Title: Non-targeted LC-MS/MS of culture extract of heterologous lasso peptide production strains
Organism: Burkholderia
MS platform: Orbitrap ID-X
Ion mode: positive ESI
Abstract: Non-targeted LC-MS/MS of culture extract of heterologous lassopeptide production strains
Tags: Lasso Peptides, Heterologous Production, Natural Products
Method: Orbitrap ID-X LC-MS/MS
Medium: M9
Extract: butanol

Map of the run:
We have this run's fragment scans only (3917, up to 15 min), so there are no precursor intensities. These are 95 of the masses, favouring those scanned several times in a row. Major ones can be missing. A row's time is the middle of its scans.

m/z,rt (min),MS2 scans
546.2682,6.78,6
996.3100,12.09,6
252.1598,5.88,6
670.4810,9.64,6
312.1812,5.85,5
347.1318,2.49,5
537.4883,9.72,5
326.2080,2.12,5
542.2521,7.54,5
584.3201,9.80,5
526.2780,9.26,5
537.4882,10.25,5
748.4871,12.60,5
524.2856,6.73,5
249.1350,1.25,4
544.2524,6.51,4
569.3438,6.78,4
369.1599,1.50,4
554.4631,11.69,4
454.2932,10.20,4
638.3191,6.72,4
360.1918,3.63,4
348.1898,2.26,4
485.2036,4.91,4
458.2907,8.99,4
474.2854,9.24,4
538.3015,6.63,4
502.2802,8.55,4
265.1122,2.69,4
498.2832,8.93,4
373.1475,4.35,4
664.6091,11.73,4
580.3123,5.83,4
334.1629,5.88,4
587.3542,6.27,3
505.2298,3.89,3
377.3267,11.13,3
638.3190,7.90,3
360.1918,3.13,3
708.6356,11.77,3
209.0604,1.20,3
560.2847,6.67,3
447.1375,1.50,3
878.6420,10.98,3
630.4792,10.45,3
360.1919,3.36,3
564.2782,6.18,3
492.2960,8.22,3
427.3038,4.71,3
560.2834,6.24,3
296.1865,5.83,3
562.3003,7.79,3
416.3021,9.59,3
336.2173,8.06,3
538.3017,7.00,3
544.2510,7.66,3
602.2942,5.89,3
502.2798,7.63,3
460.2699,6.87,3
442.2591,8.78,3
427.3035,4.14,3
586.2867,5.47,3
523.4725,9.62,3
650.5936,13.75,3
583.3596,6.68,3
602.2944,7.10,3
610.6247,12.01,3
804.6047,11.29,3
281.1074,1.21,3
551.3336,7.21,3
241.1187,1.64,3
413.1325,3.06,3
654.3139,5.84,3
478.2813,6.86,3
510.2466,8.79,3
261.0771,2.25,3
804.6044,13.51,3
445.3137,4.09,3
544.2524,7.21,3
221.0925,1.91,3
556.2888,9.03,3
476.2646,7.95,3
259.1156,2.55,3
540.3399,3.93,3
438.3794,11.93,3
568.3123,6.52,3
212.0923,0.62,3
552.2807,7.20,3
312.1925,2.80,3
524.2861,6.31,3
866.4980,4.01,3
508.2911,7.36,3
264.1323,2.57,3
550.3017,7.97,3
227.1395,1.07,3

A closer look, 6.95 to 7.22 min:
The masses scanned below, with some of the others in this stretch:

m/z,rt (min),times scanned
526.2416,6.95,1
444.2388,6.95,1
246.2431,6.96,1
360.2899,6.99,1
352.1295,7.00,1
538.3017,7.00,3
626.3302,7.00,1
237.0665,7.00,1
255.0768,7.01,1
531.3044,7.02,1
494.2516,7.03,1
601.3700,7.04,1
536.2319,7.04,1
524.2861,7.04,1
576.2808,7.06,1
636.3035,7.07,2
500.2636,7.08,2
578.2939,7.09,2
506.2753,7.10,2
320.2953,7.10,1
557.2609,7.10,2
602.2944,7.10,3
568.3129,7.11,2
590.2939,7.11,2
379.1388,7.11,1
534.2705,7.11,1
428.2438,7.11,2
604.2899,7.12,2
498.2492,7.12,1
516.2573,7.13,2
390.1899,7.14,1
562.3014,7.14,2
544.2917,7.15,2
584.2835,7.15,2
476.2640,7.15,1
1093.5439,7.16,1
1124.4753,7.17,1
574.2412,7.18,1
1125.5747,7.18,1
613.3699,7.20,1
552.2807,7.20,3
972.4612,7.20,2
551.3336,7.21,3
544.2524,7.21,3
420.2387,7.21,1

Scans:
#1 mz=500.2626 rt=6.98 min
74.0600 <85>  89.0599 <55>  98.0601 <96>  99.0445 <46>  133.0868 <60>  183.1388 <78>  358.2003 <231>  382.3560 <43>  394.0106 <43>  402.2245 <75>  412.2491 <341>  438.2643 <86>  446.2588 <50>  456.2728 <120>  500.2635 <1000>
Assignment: Ion C26H39NNaO7+, likely [M+Na]+ of C26H39NO7; structure open. Confidence 0.85.
Fragment ions:
- 74.0600: C3H8NO+
- 98.0601: C5H8NO+
- 99.0445: C5H7O2+
- 183.1388: C11H19O2+
- 402.2245: C21H33NNaO5+
- 412.2491: C25H34NO4+
- 456.2728: C25H39NNaO5+
- 500.2635: C26H39NNaO7+ (precursor)

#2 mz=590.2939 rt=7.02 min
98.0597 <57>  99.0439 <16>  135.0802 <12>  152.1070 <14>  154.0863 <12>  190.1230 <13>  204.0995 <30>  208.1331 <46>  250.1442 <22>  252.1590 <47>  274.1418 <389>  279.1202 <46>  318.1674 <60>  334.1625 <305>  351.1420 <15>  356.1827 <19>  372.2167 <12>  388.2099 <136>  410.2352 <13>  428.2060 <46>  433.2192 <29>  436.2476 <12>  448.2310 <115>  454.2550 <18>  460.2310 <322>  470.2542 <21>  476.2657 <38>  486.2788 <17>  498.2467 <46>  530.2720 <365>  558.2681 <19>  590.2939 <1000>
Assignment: Ion C29H45NNaO10+, likely [M+Na]+ of C29H45NO10; structure open. Confidence 0.99.
Fragment ions:
- 98.0597: C5H8NO+
- 99.0439: C5H7O2+
- 204.0995: C10H15NNaO2+
- 208.1331: C12H18NO2+
- 250.1442: C14H20NO3+
- 252.1590: C14H22NO3+
- 274.1418: C14H21NNaO3+
- 279.1202: C13H20NaO5+
- 318.1674: C16H25NNaO4+
- 334.1625: C16H25NNaO5+
- 356.1827: C19H27NNaO4+
- 428.2060: C22H31NNaO6+
- 433.2192: C22H34NaO7+
- 454.2550: C25H37NNaO5+
- 470.2542: C27H36NO6+
- 476.2657: C26H38NO7+
- 530.2720: C27H41NNaO8+
- 558.2681: C28H41NNaO9+
- 590.2939: C29H45NNaO10+ (precursor)

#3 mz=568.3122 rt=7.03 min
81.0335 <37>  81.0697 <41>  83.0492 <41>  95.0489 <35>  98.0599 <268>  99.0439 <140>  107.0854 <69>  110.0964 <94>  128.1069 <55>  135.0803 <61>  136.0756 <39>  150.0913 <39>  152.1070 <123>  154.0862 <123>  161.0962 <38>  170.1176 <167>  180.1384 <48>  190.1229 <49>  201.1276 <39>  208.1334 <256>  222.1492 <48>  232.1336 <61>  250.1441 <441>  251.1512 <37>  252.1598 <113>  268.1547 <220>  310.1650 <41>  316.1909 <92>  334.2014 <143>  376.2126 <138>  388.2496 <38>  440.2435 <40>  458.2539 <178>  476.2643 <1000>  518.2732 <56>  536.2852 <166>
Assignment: Elutes with scan 2, and the two masses fit one molecule, C29H45NO10, as [M+Na]+ there and [M+H]+ here. The ion is then C29H46NO10+.
Fragment ions:
- 81.0697: C6H9+
- 83.0492: C5H7O+
- 98.0599: C5H8NO+
- 99.0439: C5H7O2+
- 107.0854: C8H11+
- 110.0964: C7H12N+
- 128.1069: C7H14NO+
- 135.0803: C9H11O+
- 152.1070: C9H14NO+
- 154.0862: C8H12NO2+
- 170.1176: C9H16NO2+
- 180.1384: C11H18NO+
- 190.1229: C12H16NO+
- 208.1334: C12H18NO2+
- 222.1492: C13H20NO2+
- 232.1336: C14H18NO2+
- 250.1441: C14H20NO3+
- 252.1598: C14H22NO3+
- 268.1547: C14H22NO4+
- 310.1650: C16H24NO5+
- 316.1909: C19H26NO3+
- 334.2014: C19H28NO4+
- 376.2126: C21H30NO5+
- 440.2435: C26H34NO5+
- 458.2539: C26H36NO6+
- 476.2643: C26H38NO7+
- 518.2732: C28H40NO8+
- 536.2852: C28H42NO9+

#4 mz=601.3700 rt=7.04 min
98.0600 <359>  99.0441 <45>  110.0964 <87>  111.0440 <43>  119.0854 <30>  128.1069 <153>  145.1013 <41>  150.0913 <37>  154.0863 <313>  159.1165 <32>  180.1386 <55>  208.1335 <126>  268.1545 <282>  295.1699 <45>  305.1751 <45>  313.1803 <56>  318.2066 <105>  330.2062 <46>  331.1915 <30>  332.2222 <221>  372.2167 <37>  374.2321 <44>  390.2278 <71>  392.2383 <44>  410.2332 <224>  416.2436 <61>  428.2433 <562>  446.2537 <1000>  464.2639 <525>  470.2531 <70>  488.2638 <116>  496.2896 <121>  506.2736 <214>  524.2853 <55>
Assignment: Fragments with one fitting formula: 154.0863 C8H12NO2+, 128.1069 C7H14NO+, 110.0964 C7H12N+, 98.0600 C5H8NO+. Formula: undetermined. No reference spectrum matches.

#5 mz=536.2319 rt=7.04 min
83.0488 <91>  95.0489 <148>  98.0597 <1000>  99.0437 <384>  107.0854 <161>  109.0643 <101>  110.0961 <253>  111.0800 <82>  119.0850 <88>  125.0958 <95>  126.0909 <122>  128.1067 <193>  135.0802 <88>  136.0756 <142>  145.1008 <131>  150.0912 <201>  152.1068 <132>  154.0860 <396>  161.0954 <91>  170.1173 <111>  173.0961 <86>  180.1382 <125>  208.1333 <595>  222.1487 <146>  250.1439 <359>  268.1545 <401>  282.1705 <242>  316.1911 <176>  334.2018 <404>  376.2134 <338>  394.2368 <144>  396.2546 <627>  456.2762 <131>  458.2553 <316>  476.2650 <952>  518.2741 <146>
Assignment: Ranked ion formulas (unconfirmed): C27H38NO8S+ 0.55. Assuming C27H38NO8S+: peaks explained: 476.2650 C26H38NO7+, 458.2553 C26H36NO6+, 456.2762 C27H38NO5+, 396.2546 C25H34NO3+, 394.2368 C25H32NO3+, 334.2018 C19H28NO4+, 316.1911 C19H26NO3+, 282.1705 C15H24NO4+, 268.1545 C14H22NO4+, 250.1439 C14H20NO3+, 222.1487 C13H20NO2+, 208.1333 C12H18NO2+, 180.1382 C11H18NO+, 173.0961 C12H13O+, 170.1173 C9H16NO2+, 161.0954 C11H13O+, 154.0860 C8H12NO2+, 152.1068 C9H14NO+, 150.0912 C9H12NO+, 145.1008 C11H13+, 136.0756 C8H10NO+, 135.0802 C9H11O+, 128.1067 C7H14NO+, 126.0909 C7H12NO+, 125.0958 C8H13O+, 119.0850 C9H11+, 111.0800 C7H11O+, 110.0961 C7H12N+, 109.0643 C7H9O+, 107.0854 C8H11+, 99.0437 C5H7O2+, 98.0597 C5H8NO+, 95.0489 C6H7O+, 83.0488 C5H7O+. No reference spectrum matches.

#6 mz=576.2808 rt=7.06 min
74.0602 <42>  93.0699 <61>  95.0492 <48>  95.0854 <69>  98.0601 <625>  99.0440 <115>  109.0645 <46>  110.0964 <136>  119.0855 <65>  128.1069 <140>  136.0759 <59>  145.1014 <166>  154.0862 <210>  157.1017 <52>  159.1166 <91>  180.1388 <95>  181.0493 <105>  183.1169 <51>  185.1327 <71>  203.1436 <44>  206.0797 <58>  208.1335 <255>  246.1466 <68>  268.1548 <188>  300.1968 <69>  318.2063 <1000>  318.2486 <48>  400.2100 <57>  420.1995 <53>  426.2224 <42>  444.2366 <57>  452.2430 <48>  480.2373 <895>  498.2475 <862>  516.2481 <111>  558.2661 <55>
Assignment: Tentative composition C30H42NO10+. Confidence 0.78.
Fragment ions:
- 74.0602: C3H8NO+
- 93.0699: C7H9+
- 95.0492: C6H7O+
- 95.0854: C7H11+
- 98.0601: C5H8NO+
- 99.0440: C5H7O2+
- 109.0645: C7H9O+
- 110.0964: C7H12N+
- 119.0855: C9H11+
- 128.1069: C7H14NO+
- 136.0759: C8H10NO+
- 145.1014: C11H13+
- 154.0862: C8H12NO2+
- 157.1017: C12H13+
- 159.1166: C12H15+
- 180.1388: C11H18NO+
- 181.0493: C9H9O4+
- 183.1169: C14H15+
- 185.1327: C14H17+
- 203.1436: C14H19O+
- 208.1335: C12H18NO2+
- 268.1548: C14H22NO4+
- 300.1968: C19H26NO2+
- 318.2063: C19H28NO3+
- 400.2100: C23H30NO5+
- 444.2366: C25H34NO6+
- 452.2430: C27H34NO5+
- 480.2373: C28H34NO6+
- 498.2475: C28H36NO7+

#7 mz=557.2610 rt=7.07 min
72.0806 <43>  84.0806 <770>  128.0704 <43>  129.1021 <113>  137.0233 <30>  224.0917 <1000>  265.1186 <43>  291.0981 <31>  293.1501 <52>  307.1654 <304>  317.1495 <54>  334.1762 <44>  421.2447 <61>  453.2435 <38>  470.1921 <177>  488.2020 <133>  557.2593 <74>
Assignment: Ion C28H37N4O8+, likely [M+H]+ of C28H36N4O8; structure open. Confidence 0.82.
Fragment ions:
- 72.0806: C4H10N+
- 84.0806: C5H10N+
- 128.0704: C6H10NO2+
- 129.1021: C6H13N2O+
- 224.0917: C11H14NO4+
- 265.1186: C13H17N2O4+
- 293.1501: C15H21N2O4+
- 307.1654: C16H23N2O4+
- 317.1495: C17H21N2O4+
- 334.1762: C17H24N3O4+
- 421.2447: C21H33N4O5+
- 470.1921: C24H28N3O7+
- 488.2020: C24H30N3O8+
- 557.2593: C28H37N4O8+ (precursor)

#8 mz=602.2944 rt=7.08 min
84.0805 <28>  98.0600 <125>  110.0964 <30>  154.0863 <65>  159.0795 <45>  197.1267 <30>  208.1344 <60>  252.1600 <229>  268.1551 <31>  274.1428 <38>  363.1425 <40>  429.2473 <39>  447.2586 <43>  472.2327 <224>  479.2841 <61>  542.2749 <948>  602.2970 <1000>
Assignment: Fragments with one fitting formula: 154.0863 C8H12NO2+, 98.0600 C5H8NO+. Formula: undetermined. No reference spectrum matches.

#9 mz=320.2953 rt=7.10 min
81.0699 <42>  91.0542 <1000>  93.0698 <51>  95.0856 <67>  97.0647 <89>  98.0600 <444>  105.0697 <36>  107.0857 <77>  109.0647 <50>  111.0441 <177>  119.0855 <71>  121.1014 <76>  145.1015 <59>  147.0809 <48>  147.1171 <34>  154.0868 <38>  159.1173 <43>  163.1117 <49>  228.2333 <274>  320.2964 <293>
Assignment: Tentatively benzyl-(12-hydroxydodecyl)-dimethylazanium, C[N+](C)(CCCCCCCCCCCCO)Cc1ccccc1 or a related isomer (C21H38NO, [M]+). Confidence 0.50. Class: Benzene and substituted derivatives.
Ranked candidates for C21H38NO [M]+:
- 0.23 benzyl-(12-hydroxydodecyl)-dimethylazanium, C[N+](C)(CCCCCCCCCCCCO)Cc1ccccc1
- 0.77 other
Fragment ions:
- 81.0699: C6H9+
- 91.0542: C7H7+
- 93.0698: C7H9+
- 95.0856: C7H11+
- 97.0647: C6H9O+
- 98.0600: C5H8NO+
- 107.0857: C8H11+
- 109.0647: C7H9O+
- 119.0855: C9H11+
- 121.1014: C9H13+
- 145.1015: C11H13+
- 147.0809: C10H11O+
- 159.1173: C12H15+
- 163.1117: C11H15O+
- 320.2964: C21H38NO+ (precursor)

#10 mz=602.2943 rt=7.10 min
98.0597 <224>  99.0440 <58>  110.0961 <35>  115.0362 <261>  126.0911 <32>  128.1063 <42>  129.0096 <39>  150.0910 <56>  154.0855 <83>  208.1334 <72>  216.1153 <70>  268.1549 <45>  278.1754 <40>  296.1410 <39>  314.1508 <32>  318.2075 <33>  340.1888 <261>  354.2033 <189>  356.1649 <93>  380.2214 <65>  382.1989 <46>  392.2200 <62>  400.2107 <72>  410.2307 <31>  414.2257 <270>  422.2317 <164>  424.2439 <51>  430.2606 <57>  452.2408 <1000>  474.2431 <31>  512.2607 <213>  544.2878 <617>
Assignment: Ion C30H45NNaO10+, likely [M+Na]+ of C30H45NO10; structure open. This scan alone may not settle the call. Confidence 0.91.
Ranked candidates for C30H45NO10 [M+Na]+:
- 0.16 CC(=O)OCC1(O)CC(C=CC(C)=CCC2OC(C)C(NC(=O)C=CC(C)OC(C)=O)CC2C)OC(CC(=O)O)C1
- 0.84 other
Fragment ions:
- 98.0597: C5H8NO+
- 99.0440: C5H7O2+
- 115.0362: C3H8NaO3+
- 128.1063: C7H14NO+
- 150.0910: C9H12NO+
- 154.0855: C8H12NO2+
- 208.1334: C12H18NO2+
- 268.1549: C14H22NO4+
- 278.1754: C16H24NO3+
- 340.1888: C19H27NNaO3+
- 354.2033: C20H29NNaO3+
- 380.2214: C24H30NO3+
- 382.1989: C21H29NNaO4+
- 392.2200: C23H31NNaO3+
- 422.2317: C24H33NNaO4+
- 424.2439: C24H35NNaO4+
- 430.2606: C25H36NO5+
- 452.2408: C25H35NNaO5+
- 512.2607: C27H39NNaO7+

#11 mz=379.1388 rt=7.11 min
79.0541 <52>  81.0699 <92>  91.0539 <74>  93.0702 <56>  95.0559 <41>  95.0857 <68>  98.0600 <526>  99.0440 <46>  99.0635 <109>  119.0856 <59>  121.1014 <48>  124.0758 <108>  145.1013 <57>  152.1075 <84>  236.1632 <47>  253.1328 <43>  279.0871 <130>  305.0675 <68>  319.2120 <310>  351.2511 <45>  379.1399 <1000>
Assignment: Fragments with one fitting formula: 152.1075 C9H14NO+, 145.1013 C11H13+, 124.0758 C7H10NO+, 121.1014 C9H13+, 119.0856 C9H11+, 99.0440 C5H7O2+, 98.0600 C5H8NO+, 95.0857 C7H11+, 93.0702 C7H9+, 91.0539 C7H7+, 81.0699 C6H9+, 79.0541 C6H7+. Formula: undetermined. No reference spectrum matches.

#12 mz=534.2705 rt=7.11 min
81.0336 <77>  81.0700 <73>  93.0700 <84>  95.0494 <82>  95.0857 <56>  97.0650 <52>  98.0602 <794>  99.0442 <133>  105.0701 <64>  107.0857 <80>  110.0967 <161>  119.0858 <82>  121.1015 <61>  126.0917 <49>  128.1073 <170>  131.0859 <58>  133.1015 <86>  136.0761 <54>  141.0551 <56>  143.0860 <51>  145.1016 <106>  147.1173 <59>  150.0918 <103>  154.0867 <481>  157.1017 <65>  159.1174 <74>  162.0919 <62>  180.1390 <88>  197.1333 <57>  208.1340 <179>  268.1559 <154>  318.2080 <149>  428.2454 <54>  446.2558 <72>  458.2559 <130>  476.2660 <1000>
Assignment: Ion C28H40NO9+, likely [M+H]+ of C28H39NO9; structure open. Confidence 0.71.
Fragment ions:
- 81.0336: C5H5O+
- 81.0700: C6H9+
- 93.0700: C7H9+
- 95.0494: C6H7O+
- 95.0857: C7H11+
- 97.0650: C6H9O+
- 98.0602: C5H8NO+
- 99.0442: C5H7O2+
- 105.0701: C8H9+
- 107.0857: C8H11+
- 110.0967: C7H12N+
- 119.0858: C9H11+
- 121.1015: C9H13+
- 126.0917: C7H12NO+
- 128.1073: C7H14NO+
- 131.0859: C10H11+
- 133.1015: C10H13+
- 136.0761: C8H10NO+
- 141.0551: C7H9O3+
- 143.0860: C11H11+
- 145.1016: C11H13+
- 147.1173: C11H15+
- 150.0918: C9H12NO+
- 154.0867: C8H12NO2+
- 157.1017: C12H13+
- 159.1174: C12H15+
- 162.0919: C10H12NO+
- 180.1390: C11H18NO+
- 197.1333: C15H17+
- 208.1340: C12H18NO2+
- 476.2660: C26H38NO7+

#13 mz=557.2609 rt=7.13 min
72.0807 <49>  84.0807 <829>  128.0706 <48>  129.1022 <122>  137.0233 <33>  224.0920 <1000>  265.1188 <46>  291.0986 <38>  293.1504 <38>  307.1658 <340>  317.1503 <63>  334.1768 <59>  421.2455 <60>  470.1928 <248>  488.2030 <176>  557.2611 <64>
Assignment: Ion C28H37N4O8+, likely [M+H]+ of C28H36N4O8; structure open. Confidence 0.82.
Fragment ions:
- 72.0807: C4H10N+
- 84.0807: C5H10N+
- 128.0706: C6H10NO2+
- 129.1022: C6H13N2O+
- 224.0920: C11H14NO4+
- 265.1188: C13H17N2O4+
- 307.1658: C16H23N2O4+
- 317.1503: C17H21N2O4+
- 334.1768: C17H24N3O4+
- 421.2455: C21H33N4O5+
- 470.1928: C24H28N3O7+
- 488.2030: C24H30N3O8+
- 557.2611: C28H37N4O8+ (precursor)

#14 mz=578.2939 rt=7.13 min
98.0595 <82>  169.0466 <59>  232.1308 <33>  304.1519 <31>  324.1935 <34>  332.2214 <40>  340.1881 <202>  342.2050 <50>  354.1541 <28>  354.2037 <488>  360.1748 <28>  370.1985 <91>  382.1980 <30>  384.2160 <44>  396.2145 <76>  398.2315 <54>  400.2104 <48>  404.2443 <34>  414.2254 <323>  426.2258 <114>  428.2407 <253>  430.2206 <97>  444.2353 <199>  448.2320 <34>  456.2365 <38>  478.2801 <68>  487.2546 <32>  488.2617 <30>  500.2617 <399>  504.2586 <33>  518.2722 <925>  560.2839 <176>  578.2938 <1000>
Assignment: Tentatively CCC(=O)OC(C)C=CC(=O)NC1CC(C)C(CC=C(C)C=CC2OC(C)(O)C(O)C(O)(CO)C2O)OC1C or a related isomer (C28H45NO10, [M+Na]+). Confidence 0.50.
Ranked candidates for C28H45NO10 [M+Na]+:
- 0.16 CCC(=O)OC(C)C=CC(=O)NC1CC(C)C(CC=C(C)C=CC2OC(C)(O)C(O)C(O)(CO)C2O)OC1C
- 0.84 other
Fragment ions:
- 98.0595: C5H8NO+
- 169.0466: C6H10NaO4+
- 332.2214: C20H30NO3+
- 340.1881: C19H27NNaO3+
- 354.2037: C20H29NNaO3+
- 370.1985: C20H29NNaO4+
- 384.2160: C21H31NNaO4+
- 396.2145: C22H31NNaO4+
- 398.2315: C22H33NNaO4+
- 400.2104: C21H31NNaO5+
- 414.2254: C22H33NNaO5+
- 428.2407: C23H35NNaO5+
- 430.2206: C22H33NNaO6+
- 444.2353: C23H35NNaO6+
- 478.2801: C26H40NO7+
- 518.2722: C26H41NNaO8+
- 560.2839: C28H43NNaO9+
- 578.2938: C28H45NNaO10+ (precursor)

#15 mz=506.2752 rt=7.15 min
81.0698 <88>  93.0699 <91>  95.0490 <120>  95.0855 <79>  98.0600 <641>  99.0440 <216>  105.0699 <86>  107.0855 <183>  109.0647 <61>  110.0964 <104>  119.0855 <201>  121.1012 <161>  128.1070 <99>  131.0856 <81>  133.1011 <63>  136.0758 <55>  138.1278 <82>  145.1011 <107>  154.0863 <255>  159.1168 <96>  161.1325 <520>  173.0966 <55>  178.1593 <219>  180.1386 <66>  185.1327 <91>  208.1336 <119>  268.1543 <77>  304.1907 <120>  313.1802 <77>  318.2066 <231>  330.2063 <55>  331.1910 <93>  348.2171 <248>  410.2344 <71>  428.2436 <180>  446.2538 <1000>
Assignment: Ion C27H40NO8+, likely [M+H]+ of C27H39NO8; structure open. Confidence 0.76.
Fragment ions:
- 81.0698: C6H9+
- 93.0699: C7H9+
- 95.0490: C6H7O+
- 95.0855: C7H11+
- 98.0600: C5H8NO+
- 99.0440: C5H7O2+
- 105.0699: C8H9+
- 107.0855: C8H11+
- 109.0647: C7H9O+
- 110.0964: C7H12N+
- 119.0855: C9H11+
- 121.1012: C9H13+
- 128.1070: C7H14NO+
- 131.0856: C10H11+
- 133.1011: C10H13+
- 136.0758: C8H10NO+
- 138.1278: C9H16N+
- 145.1011: C11H13+
- 154.0863: C8H12NO2+
- 159.1168: C12H15+
- 161.1325: C12H17+
- 173.0966: C12H13O+
- 178.1593: C12H20N+
- 180.1386: C11H18NO+
- 185.1327: C14H17+
- 208.1336: C12H18NO2+
- 268.1543: C14H22NO4+
- 304.1907: C18H26NO3+
- 313.1802: C20H25O3+
- 318.2066: C19H28NO3+
- 330.2063: C20H28NO3+
- 331.1910: C20H27O4+
- 348.2171: C20H30NO4+
- 428.2436: C25H34NO5+
- 446.2538: C25H36NO6+

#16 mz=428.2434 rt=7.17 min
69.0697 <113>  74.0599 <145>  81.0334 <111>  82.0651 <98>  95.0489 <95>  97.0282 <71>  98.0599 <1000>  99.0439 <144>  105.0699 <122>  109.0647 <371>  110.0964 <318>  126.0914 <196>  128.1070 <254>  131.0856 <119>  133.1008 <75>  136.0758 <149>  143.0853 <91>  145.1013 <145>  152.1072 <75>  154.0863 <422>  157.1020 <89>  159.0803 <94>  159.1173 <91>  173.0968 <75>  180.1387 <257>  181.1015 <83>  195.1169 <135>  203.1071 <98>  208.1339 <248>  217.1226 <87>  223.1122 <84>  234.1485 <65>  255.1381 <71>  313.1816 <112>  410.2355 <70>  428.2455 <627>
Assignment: Composition C25H34NO5+; not identified further. May be an in-source fragment. Confidence 0.99.
Fragment ions:
- 69.0697: C5H9+
- 74.0599: C3H8NO+
- 81.0334: C5H5O+
- 82.0651: C5H8N+
- 95.0489: C6H7O+
- 97.0282: C5H5O2+
- 98.0599: C5H8NO+
- 99.0439: C5H7O2+
- 105.0699: C8H9+
- 109.0647: C7H9O+
- 110.0964: C7H12N+
- 126.0914: C7H12NO+
- 128.1070: C7H14NO+
- 131.0856: C10H11+
- 133.1008: C10H13+
- 136.0758: C8H10NO+
- 143.0853: C11H11+
- 145.1013: C11H13+
- 152.1072: C9H14NO+
- 154.0863: C8H12NO2+
- 157.1020: C12H13+
- 159.0803: C11H11O+
- 159.1173: C12H15+
- 173.0968: C12H13O+
- 180.1387: C11H18NO+
- 181.1015: C14H13+
- 195.1169: C15H15+
- 203.1071: C13H15O2+
- 208.1339: C12H18NO2+
- 217.1226: C14H17O2+
- 223.1122: C16H15O+
- 234.1485: C14H20NO2+
- 255.1381: C17H19O2+
- 313.1816: C23H23N+•
- 428.2455: C25H34NO5+ (precursor)

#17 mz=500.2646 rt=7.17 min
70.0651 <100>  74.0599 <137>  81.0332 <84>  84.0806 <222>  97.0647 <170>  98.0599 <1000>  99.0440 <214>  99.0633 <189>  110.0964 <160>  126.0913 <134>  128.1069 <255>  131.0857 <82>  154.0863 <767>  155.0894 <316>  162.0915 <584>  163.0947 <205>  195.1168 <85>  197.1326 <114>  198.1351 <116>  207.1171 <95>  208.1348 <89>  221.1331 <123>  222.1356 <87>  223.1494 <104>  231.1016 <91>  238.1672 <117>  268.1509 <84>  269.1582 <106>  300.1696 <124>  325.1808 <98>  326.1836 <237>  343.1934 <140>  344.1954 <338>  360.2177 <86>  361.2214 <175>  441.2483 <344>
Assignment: Tentative composition C28H38NO7+. Confidence 0.84.
Ranked candidates:
- 0.10 Thailanstatin A, CC(=O)OC(C)C=CC(=O)NC1CC(C)C(CC=C(C)C=CC2OC(CC(=O)O)CC3(CO3)C2O)OC1C as [M+H-2H2O]+
- 0.04 CC(=O)OC(C)C=CC(=O)NC1CC(C)C(CC=C(C)C=CC2CC3(CO3)CC(=CC(=O)O)O2)OC1C as [M+H-H2O]+
- 0.86 other
Fragment ions:
- 70.0651: C4H8N+
- 74.0599: C3H8NO+
- 81.0332: C5H5O+
- 84.0806: C5H10N+
- 97.0647: C6H9O+
- 98.0599: C5H8NO+
- 99.0440: C5H7O2+
- 110.0964: C7H12N+
- 126.0913: C7H12NO+
- 128.1069: C7H14NO+
- 131.0857: C10H11+
- 154.0863: C8H12NO2+
- 162.0915: C10H12NO+
- 195.1168: C15H15+
- 197.1326: C15H17+
- 207.1171: C16H15+
- 221.1331: C17H17+
- 231.1016: C14H15O3+
- 269.1582: C11H25O7+
- 325.1808: C21H25O3+
- 360.2177: C21H30NO4+
- 361.2214: C18H33O7+

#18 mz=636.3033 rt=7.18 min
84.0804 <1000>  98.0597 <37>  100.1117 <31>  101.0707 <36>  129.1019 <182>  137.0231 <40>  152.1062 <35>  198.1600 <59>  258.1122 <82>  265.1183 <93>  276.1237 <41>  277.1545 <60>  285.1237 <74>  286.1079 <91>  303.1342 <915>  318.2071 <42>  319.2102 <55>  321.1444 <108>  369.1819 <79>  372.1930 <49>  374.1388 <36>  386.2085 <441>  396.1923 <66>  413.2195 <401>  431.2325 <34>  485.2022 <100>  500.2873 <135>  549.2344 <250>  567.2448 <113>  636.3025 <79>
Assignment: Tentative composition C30H47NNaO12+. Another ion of the same compound would help confirm this. Confidence 0.54.
Fragment ions:
- 84.0804: C5H10N+
- 258.1122: C15H16NO3+
- 276.1237: C15H18NO4+
- 286.1079: C16H16NO4+
- 318.2071: C19H28NO3+
- 319.2102: C16H31O6+
- 386.2085: C23H30O5+•
- 485.2022: C23H33O11+
- 500.2873: C25H42NO9+
- 549.2344: C28H37O11+
- 567.2448: C28H39O12+
- 636.3025: C30H47NNaO12+ (precursor)

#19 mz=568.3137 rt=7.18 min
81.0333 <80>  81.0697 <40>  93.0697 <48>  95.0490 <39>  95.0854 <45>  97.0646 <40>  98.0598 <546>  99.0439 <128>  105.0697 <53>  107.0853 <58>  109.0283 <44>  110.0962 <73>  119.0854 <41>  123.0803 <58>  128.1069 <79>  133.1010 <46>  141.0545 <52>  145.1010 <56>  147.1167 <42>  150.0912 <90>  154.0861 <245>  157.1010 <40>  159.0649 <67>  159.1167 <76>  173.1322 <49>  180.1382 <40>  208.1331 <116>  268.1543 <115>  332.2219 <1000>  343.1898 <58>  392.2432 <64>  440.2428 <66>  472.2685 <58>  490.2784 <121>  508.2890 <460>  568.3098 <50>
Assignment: Comes out with scan 2, and together they fit one molecule, C29H45NO10, as [M+Na]+ there and [M+H]+ here. That would make the ion C29H46NO10+.
Ranked candidates for C29H45NO10 [M+H]+:
- 0.10 COC(=O)CC1CC(O)(CO)C(O)C(C=CC(C)=CCC2OC(C)C(NC(=O)C=CC(C)OC(C)=O)CC2C)O1 (in silico)
- 0.90 other
Fragment ions:
- 81.0333: C5H5O+
- 81.0697: C6H9+
- 93.0697: C7H9+
- 95.0854: C7H11+
- 98.0598: C5H8NO+
- 99.0439: C5H7O2+
- 105.0697: C8H9+
- 107.0853: C8H11+
- 109.0283: C6H5O2+
- 110.0962: C7H12N+
- 119.0854: C9H11+
- 123.0803: C8H11O+
- 128.1069: C7H14NO+
- 133.1010: C10H13+
- 141.0545: C7H9O3+
- 145.1010: C11H13+
- 147.1167: C11H15+
- 150.0912: C9H12NO+
- 154.0861: C8H12NO2+
- 157.1010: C12H13+
- 159.0649: C7H11O4+
- 159.1167: C12H15+
- 173.1322: C13H17+
- 208.1331: C12H18NO2+
- 268.1543: C14H22NO4+
- 332.2219: C20H30NO3+
- 343.1898: C21H27O4+
- 392.2432: C22H34NO5+
- 440.2428: C26H34NO5+
- 472.2685: C27H38NO6+
- 490.2784: C27H40NO7+
- 508.2890: C27H42NO8+
- 568.3098: C29H46NO10+ (precursor)

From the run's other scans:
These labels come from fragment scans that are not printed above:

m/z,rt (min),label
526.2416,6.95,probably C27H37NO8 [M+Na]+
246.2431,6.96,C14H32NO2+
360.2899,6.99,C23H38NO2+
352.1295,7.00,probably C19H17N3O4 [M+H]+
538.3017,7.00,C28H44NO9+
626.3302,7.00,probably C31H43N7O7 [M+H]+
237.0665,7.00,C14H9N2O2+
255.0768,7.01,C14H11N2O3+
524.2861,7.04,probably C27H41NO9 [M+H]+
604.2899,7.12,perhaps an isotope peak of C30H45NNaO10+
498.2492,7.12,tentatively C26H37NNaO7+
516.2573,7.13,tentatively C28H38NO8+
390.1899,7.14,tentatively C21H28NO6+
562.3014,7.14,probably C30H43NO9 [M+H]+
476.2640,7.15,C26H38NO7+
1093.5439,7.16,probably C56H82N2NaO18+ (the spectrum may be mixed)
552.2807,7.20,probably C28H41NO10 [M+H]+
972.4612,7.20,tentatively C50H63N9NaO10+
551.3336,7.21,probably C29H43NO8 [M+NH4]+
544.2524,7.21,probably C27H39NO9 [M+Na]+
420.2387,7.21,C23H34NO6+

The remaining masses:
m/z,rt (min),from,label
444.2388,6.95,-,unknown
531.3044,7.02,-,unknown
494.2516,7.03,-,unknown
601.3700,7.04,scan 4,unknown
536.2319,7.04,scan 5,unknown
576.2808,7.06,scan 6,tentatively C30H42NO10+
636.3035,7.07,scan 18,tentatively C30H47NNaO12+
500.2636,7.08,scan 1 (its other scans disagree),probably C26H39NO7 [M+Na]+
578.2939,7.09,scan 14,"tentatively CCC(=O)OC(C)C=CC(=O)NC1CC(C)C(CC=C(C)C=CC2OC(C)(O)C(O)C(O)(CO)C2O)OC1C or an isomer, C28H45NO10 [M+Na]+"
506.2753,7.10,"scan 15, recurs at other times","probably C27H39NO8 [M+H]+ (perhaps background, or a peak's tail)"
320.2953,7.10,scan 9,"tentatively benzyl-(12-hydroxydodecyl)-dimethylazanium or an isomer, C21H38NO [M]+, usually a lab contaminant"
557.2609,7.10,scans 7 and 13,probably C28H36N4O8 [M+H]+
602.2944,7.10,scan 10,probably C30H45NO10 [M+Na]+
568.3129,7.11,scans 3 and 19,probably C29H45NO10 [M+H]+
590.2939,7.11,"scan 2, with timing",probably [M+Na]+ of the molecule that gives 568.3129 (C29H45NO10)
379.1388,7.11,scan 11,unknown
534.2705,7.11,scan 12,probably C28H39NO9 [M+H]+
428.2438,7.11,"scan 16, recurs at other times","C25H34NO5+ (perhaps background, or a peak's tail)"
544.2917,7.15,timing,probably [M+H-H2O]+ of the molecule that gives 562.3014 (C30H43NO9)
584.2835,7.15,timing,probably [M+Na]+ of the molecule that gives 562.3014 (C30H43NO9)
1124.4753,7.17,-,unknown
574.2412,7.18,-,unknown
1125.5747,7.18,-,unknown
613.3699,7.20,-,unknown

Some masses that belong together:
- At 7.11 min, 2 masses probably come from one molecule, C29H45NO10: 568.3129 [M+H]+ and 590.2939 [M+Na]+.
- At 7.14 min, 3 masses probably come from one molecule, C30H43NO9: 562.3014 [M+H]+, 584.2835 [M+Na]+ and 544.2917 [M+H-H2O]+.